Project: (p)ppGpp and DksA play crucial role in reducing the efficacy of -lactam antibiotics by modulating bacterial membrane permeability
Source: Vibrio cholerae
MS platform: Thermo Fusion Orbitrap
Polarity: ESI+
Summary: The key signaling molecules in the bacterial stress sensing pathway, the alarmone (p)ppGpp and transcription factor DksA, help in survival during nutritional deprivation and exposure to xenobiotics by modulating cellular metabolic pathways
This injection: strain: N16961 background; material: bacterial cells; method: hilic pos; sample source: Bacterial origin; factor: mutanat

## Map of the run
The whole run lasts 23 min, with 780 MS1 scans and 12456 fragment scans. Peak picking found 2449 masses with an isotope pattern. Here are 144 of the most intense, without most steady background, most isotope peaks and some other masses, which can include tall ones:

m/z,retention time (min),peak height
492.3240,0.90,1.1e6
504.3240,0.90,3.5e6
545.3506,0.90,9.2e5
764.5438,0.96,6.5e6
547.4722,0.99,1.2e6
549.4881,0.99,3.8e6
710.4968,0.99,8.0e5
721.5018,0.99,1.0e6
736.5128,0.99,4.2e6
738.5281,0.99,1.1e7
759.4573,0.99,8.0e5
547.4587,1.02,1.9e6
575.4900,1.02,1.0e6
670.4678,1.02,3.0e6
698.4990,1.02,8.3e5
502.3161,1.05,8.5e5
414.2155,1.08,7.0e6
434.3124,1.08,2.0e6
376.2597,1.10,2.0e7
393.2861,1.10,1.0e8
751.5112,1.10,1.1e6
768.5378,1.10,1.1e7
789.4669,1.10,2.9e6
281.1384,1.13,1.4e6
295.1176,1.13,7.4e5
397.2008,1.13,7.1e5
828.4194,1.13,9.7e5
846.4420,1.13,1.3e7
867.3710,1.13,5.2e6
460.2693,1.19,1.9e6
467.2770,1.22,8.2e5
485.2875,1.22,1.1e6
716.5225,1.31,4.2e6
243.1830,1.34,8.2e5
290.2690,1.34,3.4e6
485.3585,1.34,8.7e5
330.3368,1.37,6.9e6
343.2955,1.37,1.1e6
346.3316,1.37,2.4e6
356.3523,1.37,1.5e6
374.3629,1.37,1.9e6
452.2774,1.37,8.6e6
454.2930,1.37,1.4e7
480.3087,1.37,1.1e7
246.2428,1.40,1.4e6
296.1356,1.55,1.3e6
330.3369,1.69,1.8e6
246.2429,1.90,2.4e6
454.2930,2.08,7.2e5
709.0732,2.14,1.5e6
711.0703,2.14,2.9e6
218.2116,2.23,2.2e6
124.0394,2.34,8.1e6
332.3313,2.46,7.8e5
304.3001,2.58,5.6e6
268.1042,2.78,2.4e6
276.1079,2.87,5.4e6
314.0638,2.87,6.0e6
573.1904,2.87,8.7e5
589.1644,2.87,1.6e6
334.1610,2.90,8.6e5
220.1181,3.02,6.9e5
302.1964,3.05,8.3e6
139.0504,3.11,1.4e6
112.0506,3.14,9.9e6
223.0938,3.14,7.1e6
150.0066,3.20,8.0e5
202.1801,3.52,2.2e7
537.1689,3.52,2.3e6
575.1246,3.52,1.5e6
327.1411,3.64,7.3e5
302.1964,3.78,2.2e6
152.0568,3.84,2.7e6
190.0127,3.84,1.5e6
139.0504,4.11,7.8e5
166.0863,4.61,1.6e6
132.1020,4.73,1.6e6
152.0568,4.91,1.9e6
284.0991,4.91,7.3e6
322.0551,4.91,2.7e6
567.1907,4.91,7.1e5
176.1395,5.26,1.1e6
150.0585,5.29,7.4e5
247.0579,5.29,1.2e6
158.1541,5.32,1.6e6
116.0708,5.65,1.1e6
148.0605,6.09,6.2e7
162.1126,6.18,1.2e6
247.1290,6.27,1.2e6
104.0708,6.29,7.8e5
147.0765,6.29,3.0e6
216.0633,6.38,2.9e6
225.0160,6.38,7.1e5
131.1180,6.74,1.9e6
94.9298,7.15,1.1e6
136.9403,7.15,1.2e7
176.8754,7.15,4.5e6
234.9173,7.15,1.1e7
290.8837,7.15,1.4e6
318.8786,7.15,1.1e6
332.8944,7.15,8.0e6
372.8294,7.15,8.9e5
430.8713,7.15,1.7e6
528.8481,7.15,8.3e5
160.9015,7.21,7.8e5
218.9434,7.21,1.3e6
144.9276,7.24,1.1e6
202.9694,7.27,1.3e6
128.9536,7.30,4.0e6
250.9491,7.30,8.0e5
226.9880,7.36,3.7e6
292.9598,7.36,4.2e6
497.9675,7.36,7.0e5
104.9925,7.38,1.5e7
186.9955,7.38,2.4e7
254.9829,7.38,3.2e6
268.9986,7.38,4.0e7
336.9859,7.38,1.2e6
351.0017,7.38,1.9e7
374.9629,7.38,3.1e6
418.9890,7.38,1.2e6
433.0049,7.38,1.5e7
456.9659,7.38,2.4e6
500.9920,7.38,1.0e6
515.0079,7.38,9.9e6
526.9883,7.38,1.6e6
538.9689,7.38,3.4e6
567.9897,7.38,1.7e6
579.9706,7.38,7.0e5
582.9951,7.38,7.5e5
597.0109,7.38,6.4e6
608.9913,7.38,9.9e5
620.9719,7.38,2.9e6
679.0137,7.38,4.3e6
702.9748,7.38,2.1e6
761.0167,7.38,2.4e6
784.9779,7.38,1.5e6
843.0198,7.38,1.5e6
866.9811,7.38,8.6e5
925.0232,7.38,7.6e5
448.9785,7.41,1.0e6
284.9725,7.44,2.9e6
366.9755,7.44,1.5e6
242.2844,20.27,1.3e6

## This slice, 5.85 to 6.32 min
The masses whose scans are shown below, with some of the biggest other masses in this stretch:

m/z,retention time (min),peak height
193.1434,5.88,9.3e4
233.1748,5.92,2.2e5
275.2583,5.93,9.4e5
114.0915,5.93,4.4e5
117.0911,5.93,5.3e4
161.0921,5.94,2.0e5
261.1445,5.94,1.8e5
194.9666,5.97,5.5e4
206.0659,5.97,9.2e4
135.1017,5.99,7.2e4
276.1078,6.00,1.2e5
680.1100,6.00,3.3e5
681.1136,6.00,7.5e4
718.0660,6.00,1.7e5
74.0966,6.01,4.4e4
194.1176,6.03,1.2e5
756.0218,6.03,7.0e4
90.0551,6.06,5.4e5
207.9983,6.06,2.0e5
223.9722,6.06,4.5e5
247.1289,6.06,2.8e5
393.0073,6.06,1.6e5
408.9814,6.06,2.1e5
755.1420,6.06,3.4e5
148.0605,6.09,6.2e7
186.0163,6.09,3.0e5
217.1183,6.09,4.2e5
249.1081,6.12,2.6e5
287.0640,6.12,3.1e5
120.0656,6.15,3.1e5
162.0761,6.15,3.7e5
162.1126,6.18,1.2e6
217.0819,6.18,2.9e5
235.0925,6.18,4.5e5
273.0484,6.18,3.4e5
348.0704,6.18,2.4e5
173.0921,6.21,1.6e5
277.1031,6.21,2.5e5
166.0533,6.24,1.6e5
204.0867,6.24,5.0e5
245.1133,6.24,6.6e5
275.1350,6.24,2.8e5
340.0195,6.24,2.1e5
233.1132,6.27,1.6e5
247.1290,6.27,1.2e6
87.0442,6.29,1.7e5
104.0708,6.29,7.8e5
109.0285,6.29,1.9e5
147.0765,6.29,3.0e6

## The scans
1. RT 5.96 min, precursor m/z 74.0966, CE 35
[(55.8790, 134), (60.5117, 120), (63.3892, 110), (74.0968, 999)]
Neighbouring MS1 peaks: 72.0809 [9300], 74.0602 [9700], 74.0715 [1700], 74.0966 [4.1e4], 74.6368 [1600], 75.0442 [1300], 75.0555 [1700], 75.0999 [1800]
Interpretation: Best ion formula, uncertain: C4H12N+. This scan alone may not settle the call.

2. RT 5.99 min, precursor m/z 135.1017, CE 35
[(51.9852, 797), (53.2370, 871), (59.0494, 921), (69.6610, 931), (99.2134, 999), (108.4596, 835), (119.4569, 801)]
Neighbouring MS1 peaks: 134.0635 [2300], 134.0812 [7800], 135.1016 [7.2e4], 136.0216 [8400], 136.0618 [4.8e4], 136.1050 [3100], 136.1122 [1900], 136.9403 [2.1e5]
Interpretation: Composition C6H15O3+; not identified further. This scan alone may not settle the call. Some main peaks are unassigned, so the spectrum may be mixed.

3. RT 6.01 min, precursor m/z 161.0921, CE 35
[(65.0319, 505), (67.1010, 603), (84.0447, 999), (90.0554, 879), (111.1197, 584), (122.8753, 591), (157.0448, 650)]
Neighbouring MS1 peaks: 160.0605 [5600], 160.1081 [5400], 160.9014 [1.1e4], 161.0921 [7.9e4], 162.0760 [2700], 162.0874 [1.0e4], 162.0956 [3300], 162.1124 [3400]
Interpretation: Ion C6H13N2O3+, likely [M+H]+ of C6H12N2O3; structure open. Some main peaks are unassigned, so the spectrum may be mixed.

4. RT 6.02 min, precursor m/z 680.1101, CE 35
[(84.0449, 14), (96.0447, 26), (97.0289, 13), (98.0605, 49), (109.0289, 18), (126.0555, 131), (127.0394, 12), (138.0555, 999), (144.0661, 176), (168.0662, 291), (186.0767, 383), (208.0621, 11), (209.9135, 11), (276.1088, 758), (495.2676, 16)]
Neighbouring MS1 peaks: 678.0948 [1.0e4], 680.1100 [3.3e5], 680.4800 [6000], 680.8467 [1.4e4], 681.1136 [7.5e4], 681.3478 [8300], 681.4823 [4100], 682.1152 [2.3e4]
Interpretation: Composition C20H32N3O19P2+; not identified further. (p = 0.97). Likely class: Pyrimidine nucleotides.
Annotated peaks: 98.0605 C5H8NO+; 126.0555 C6H8NO2+; 138.0555 C7H8NO2+; 144.0661 C6H10NO3+; 168.0662 C8H10NO3+; 186.0767 C8H12NO4+

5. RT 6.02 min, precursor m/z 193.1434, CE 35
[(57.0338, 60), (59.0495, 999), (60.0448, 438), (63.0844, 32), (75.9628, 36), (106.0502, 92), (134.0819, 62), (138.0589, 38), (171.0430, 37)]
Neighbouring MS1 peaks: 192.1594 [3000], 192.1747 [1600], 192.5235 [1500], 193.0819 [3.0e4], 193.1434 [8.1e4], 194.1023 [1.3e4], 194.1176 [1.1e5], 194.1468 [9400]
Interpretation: Composition C9H21O4+; not identified further. This scan alone may not settle the call. (p = 0.94).
Annotated peaks: 57.0338 C3H5O+; 59.0495 C3H7O+ (C6H14O3 lost)

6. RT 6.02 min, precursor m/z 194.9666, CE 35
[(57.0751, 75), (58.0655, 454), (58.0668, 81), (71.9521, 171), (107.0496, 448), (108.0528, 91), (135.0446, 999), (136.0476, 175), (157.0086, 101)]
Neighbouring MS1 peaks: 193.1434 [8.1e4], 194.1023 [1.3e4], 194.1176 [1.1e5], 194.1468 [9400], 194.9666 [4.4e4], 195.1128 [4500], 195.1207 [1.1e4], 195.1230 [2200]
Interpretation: Not annotated.

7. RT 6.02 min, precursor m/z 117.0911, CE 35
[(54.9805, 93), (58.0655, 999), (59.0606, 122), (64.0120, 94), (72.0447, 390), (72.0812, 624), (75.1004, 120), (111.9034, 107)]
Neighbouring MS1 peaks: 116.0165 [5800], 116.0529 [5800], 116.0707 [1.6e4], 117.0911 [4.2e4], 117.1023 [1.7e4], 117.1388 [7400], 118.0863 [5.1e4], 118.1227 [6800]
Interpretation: Best ion formula, uncertain: C6H13O2+. May be an in-source fragment. Some main peaks are unassigned, so the spectrum may be mixed.

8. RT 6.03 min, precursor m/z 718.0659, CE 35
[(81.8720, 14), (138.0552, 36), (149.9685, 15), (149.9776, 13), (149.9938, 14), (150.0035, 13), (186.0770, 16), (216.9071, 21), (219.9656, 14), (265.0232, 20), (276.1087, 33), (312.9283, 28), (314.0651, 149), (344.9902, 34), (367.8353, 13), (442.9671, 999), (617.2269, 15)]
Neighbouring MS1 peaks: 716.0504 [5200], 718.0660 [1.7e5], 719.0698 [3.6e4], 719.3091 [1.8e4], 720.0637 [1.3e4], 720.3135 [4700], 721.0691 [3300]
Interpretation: Ion C20H31KN3O19P2+, likely [M+K]+ of C20H31N3O19P2; structure open. (p = 0.71). Likely class: Pyrimidine nucleotides.
Structure candidates for C20H31N3O19P2 [M+K]+, most likely first: UDP-N-acetylmuramic acid, CC(=O)NC1C(OP(=O)(O)OP(=O)(O)OCC2OC(n3ccc(=O)[nH]c3=O)C(O)C2O)OC(CO)C(O)C1OC(C)C(=O)O, p=0.22; other, p=0.78

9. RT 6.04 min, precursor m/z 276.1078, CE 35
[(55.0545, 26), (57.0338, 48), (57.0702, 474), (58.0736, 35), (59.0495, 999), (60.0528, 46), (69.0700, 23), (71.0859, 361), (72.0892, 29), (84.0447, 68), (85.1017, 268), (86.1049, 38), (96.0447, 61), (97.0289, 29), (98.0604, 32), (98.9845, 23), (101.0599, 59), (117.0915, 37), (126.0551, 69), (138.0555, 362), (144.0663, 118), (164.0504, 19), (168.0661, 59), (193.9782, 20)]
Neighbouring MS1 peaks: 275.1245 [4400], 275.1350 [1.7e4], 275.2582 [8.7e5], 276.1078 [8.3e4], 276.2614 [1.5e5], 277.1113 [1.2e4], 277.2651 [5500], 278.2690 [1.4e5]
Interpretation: Elutes with scan 4, whose fragments include this mass, so it may be a piece broken off in the ion source. Going by this scan only: Best ion formula, uncertain: C11H18NO7+. (p = 0.77) The spectrum may be mixed.
Structure candidates, most likely first: CC(O)=NC1C2OCC(O2)C(O)C1OC(C)C(=O)O as [M+H]+, p=0.24; N-Acetylmuramic Acid, CC(=O)NC1C(O)OC(CO)C(O)C1OC(C)C(=O)O as [M+H-H2O]+, p=0.21; C=CC(=O)N(C(C)=O)C1C(O)OC(CO)C(O)C1O as [M+H]+, p=0.04; other, p=0.51
Annotated peaks: 57.0338 C3H5O+; 57.0702 C4H9+; 59.0495 C3H7O+; 71.0859 C5H11+; 84.0447 C4H6NO+ (C7H12O6 lost); 85.1017 C6H13+ (C5H5NO7 lost); 96.0447 C5H6NO+ (C6H12O6 lost); 101.0599 C5H9O2+ (C6H9NO5 lost); 126.0551 C6H8NO2+ (C5H10O5 lost); 138.0555 C7H8NO2+ (C4H10O5 lost); 144.0663 C6H10NO3+ (C5H8O4 lost); 168.0661 C8H10NO3+ (C3H8O4 lost)

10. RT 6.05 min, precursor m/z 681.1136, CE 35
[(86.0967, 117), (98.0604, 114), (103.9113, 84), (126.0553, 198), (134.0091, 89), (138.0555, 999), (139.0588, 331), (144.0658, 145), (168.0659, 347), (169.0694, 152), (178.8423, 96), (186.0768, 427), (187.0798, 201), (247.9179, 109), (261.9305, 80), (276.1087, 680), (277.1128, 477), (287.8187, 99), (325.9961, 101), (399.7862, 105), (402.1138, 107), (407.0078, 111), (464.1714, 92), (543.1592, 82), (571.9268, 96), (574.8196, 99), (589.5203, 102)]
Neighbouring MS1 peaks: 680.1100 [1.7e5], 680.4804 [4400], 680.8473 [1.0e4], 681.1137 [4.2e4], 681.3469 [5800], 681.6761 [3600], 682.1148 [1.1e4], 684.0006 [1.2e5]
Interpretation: Tentatively UDP-N-acetylmuramic acid, CC(=O)NC1C(OP(=O)(O)OP(=O)(O)OCC2OC(n3ccc(=O)[nH]c3=O)C(O)C2O)OC(CO)C(O)C1OC(C)C(=O)O (C20H31N3O19P2, [M+H]+). What was isolated is the M+1 isotope of that ion. (p = 0.54)

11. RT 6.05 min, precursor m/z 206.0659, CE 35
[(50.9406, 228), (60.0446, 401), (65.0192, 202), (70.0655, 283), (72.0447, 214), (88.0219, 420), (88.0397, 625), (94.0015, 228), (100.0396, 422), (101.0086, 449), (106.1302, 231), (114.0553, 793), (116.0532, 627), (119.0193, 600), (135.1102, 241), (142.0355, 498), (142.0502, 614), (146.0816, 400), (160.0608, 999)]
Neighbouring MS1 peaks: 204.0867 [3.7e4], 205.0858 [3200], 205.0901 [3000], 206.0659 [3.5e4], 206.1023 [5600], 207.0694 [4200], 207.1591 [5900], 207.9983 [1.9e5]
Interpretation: Composition C7H12NO6+; not identified further. (p = 0.93).
Annotated peaks: 60.0446 C2H6NO+ (C5H6O5 lost); 70.0655 C4H8N+ (C3H4O6 lost); 72.0447 C3H6NO+ (C4H6O5 lost); 88.0397 C3H6NO2+ (C4H6O4 lost); 100.0396 C4H6NO2+ (C3H6O4 lost); 114.0553 C5H8NO2+ (C2H4O4 lost); 142.0355 C2H8NO6+ (C5H4 lost); 142.0502 C6H8NO3+ (CH2O2 + H2O lost); 160.0608 C6H10NO4+ (CH2O2 lost)

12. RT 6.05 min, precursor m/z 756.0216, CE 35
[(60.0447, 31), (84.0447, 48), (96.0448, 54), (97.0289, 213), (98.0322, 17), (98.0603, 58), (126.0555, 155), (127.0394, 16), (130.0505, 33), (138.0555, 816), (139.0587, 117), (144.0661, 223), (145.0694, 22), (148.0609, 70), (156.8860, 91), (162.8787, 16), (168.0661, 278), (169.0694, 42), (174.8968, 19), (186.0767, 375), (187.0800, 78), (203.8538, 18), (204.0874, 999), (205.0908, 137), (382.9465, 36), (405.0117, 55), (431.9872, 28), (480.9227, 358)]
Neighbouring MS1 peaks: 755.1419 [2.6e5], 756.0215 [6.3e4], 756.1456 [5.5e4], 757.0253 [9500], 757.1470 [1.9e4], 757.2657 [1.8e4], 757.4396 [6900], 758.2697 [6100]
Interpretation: Not annotated.

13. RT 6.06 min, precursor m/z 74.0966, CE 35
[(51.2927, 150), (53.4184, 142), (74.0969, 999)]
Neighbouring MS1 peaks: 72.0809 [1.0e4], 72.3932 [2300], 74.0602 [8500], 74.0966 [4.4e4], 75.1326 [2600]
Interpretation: Composition C4H12N+; not identified further. This scan alone may not settle the call.

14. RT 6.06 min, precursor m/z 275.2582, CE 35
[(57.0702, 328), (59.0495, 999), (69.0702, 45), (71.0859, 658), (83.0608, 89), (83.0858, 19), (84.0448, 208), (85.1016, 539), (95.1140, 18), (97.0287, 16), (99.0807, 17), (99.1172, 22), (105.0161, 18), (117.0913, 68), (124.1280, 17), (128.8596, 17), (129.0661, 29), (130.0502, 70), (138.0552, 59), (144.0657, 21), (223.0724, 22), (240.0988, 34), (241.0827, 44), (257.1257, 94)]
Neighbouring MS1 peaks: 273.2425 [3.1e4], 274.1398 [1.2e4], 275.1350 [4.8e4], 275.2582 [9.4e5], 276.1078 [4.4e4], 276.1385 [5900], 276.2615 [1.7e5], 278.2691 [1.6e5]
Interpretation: Ion C16H35O3+, likely [M+H]+ of C16H34O3; structure open. (p = 0.96).
Structure candidates for C16H34O3 [M+H]+, most likely first: 1-(1-decoxypropan-2-yloxy)propan-2-ol, CCCCCCCCCCOCC(C)OCC(C)O, p=0.11; CC(C)CCCC(C)CCOCC(C)OCC(C)O (in silico), p=0.08; other, p=0.81
Annotated peaks: 57.0702 C4H9+; 59.0495 C3H7O+; 69.0702 C5H9+; 71.0859 C5H11+; 85.1016 C6H13+ (C10H22O3 lost); 117.0913 C6H13O2+ (C10H22O lost)

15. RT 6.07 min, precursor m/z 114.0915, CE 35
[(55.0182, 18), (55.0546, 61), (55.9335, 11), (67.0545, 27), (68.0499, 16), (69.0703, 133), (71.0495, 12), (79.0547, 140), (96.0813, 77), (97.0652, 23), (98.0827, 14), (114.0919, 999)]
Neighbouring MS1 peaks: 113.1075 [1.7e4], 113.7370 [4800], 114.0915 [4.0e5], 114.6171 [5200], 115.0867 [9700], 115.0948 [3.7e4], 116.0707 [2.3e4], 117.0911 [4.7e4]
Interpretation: Composition C6H12NO+; not identified further. (p = 1.00).
Annotated peaks: 55.0182 C3H3O+ (C3H9N lost); 55.0546 C4H7+ (C2H5NO lost); 67.0545 C5H7+ (CH5NO lost); 68.0499 C4H6N+ (C2H6O lost); 69.0703 C5H9+ (CH3NO lost); 71.0495 C4H7O+ (C2H5N lost); 79.0547 C6H7+ (H2O + NH3 lost); 96.0813 C6H10N+ (H2O lost); 97.0652 C6H9O+ (NH3 lost); 114.0919 C6H12NO+ (precursor)

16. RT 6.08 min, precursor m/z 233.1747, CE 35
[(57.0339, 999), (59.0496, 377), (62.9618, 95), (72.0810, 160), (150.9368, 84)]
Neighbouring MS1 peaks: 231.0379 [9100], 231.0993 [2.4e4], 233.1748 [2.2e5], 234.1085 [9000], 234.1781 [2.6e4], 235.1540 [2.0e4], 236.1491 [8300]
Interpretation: Composition C12H25O4+; not identified further. (p = 0.90).
Structure candidates, most likely first: Tetrapropylene glycol, CC(O)COC(C)COC(C)COC(C)CO as [M+H-H2O]+, p=0.04; CC(O)COC(C)COCC(C)OCC(C)O as [M+H-H2O]+, p=0.03; CC=COCC(C)OCC(C)OCC(C)O as [M+H]+, p=0.03; other, p=0.90
Annotated peaks: 57.0339 C3H5O+ (C9H20O3 lost); 59.0496 C3H7O+ (C9H18O3 lost)

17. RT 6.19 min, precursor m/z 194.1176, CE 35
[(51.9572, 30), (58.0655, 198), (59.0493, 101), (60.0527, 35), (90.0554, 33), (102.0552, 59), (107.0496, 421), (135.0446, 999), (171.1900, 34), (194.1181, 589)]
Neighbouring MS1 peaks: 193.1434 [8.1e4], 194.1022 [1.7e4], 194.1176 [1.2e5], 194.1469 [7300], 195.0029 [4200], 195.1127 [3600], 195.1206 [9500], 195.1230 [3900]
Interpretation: Ion C11H16NO2+, likely [M]+ of C11H16NO2; structure open. (p = 0.86).
Structure candidates for C11H16NO2 [M]+, most likely first: (4-carboxyphenyl)methyl-trimethylazanium, C[N+](C)(C)Cc1ccc(C(=O)O)cc1, p=0.56; (3-carboxyphenyl)methyl-trimethylazanium, C[N+](C)(C)Cc1cccc(C(=O)O)c1, p=0.06; other, p=0.38
Annotated peaks: 58.0655 C3H8N+ (C8H8O2 lost); 59.0493 C3H7O+ (C8H9NO lost); 102.0552 C4H8NO2+ (C7H8 lost); 107.0496 C7H7O+ (C4H9NO lost); 135.0446 C8H7O2+ (C3H9N lost); 194.1181 C11H16NO2+ (precursor)

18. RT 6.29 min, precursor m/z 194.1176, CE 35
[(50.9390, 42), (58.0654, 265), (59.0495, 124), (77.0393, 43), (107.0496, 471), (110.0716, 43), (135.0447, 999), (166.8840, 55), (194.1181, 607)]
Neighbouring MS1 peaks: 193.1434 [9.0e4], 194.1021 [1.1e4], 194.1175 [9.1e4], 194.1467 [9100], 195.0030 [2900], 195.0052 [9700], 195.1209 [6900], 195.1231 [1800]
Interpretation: Ion C11H16NO2+, likely [M]+ of C11H16NO2; structure open. (p = 0.86).
Structure candidates for C11H16NO2 [M]+, most likely first: (4-carboxyphenyl)methyl-trimethylazanium, C[N+](C)(C)Cc1ccc(C(=O)O)cc1, p=0.56; (3-carboxyphenyl)methyl-trimethylazanium, C[N+](C)(C)Cc1cccc(C(=O)O)c1, p=0.06; other, p=0.38
Annotated peaks: 58.0654 C3H8N+ (C8H8O2 lost); 59.0495 C3H7O+ (C8H9NO lost); 77.0393 C6H5+ (C5H11NO2 lost); 107.0496 C7H7O+ (C4H9NO lost); 135.0447 C8H7O2+ (C3H9N lost); 194.1181 C11H16NO2+ (precursor)

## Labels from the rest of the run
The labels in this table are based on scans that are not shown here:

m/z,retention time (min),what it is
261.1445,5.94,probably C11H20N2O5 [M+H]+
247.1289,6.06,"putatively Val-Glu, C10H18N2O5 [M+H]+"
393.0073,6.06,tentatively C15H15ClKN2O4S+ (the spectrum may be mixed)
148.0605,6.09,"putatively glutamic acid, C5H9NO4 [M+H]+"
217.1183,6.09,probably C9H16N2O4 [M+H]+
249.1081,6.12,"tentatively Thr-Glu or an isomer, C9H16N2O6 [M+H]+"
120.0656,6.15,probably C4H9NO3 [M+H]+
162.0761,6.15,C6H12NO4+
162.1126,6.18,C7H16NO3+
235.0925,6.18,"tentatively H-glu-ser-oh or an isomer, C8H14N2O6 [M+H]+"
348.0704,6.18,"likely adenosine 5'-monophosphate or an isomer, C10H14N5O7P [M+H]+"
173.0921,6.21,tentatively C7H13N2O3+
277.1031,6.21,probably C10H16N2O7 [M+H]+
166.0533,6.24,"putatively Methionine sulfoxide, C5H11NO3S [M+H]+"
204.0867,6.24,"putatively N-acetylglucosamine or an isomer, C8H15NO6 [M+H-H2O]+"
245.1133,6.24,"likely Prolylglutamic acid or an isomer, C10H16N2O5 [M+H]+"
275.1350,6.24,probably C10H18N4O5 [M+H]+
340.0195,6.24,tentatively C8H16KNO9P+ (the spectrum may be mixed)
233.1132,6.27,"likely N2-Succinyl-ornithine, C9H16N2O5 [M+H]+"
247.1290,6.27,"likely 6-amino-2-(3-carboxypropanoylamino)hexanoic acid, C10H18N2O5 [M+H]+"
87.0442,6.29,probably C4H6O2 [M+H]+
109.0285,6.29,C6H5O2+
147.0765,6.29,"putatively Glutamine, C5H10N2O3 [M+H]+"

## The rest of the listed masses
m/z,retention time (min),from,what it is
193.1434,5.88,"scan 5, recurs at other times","probably C9H21O4+ (perhaps background, or a peak's tail)"
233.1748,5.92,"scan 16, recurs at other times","C12H25O4+ (perhaps background, or a peak's tail)"
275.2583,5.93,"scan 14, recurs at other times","probably C16H34O3 [M+H]+ (perhaps background, or a peak's tail)"
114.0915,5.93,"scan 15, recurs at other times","C6H12NO+ (perhaps background, or a peak's tail)"
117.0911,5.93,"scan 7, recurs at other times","tentatively C6H13O2+ (the spectrum may be mixed) (perhaps background, or a peak's tail)"
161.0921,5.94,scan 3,probably C6H12N2O3 [M+H]+ (the spectrum may be mixed)
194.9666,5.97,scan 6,unlabelled
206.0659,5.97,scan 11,C7H12NO6+
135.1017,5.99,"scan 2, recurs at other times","probably C6H15O3+ (the spectrum may be mixed) (perhaps background, or a peak's tail)"
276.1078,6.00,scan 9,tentatively C11H18NO7+ (the spectrum may be mixed)
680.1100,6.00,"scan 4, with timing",probably [M+H]+ of the molecule that gives 718.0660 (C20H31N3O19P2)
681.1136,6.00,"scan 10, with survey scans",probably an isotope peak of 680.1100
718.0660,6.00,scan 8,probably C20H31N3O19P2 [M+K]+
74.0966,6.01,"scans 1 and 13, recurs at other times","tentatively C4H12N+ (perhaps background, or a peak's tail)"
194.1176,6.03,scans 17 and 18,probably C11H16NO2 [M]+
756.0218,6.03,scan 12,unlabelled
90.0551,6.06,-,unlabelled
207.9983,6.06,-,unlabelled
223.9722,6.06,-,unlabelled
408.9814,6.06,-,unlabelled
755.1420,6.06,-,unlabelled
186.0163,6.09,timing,probably [M+K]+ of the molecule that gives 148.0605 (putatively glutamic acid)
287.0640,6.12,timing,probably [M+K]+ of the molecule that gives 249.1081 (tentatively Thr-Glu or an isomer)
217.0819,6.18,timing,probably [M+H-H2O]+ of the molecule that gives 235.0925 (tentatively H-glu-ser-oh or an isomer)
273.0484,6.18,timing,probably [M+K]+ of the molecule that gives 235.0925 (tentatively H-glu-ser-oh or an isomer)
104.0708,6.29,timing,probably [M+NH4]+ of the molecule that gives 87.0442 (C4H6O2)

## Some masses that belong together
- At 6.00 min, 2 masses probably come from one molecule, C20H31N3O19P2: 718.0660 [M+K]+ and 680.1100 [M+H]+.
- At 6.09 min, 2 masses probably come from one molecule, putatively glutamic acid (C5H9NO4): 148.0605 [M+H]+ and 186.0163 [M+K]+.
- At 6.12 min, 2 masses probably come from one molecule, tentatively Thr-Glu or an isomer (C9H16N2O6): 249.1081 [M+H]+ and 287.0640 [M+K]+.
- At 6.18 min, 3 masses probably come from one molecule, tentatively H-glu-ser-oh or an isomer (C8H14N2O6): 235.0925 [M+H]+, 273.0484 [M+K]+ and 217.0819 [M+H-H2O]+.
- At 6.29 min, 2 masses probably come from one molecule, C4H6O2: 87.0442 [M+H]+ and 104.0708 [M+NH4]+.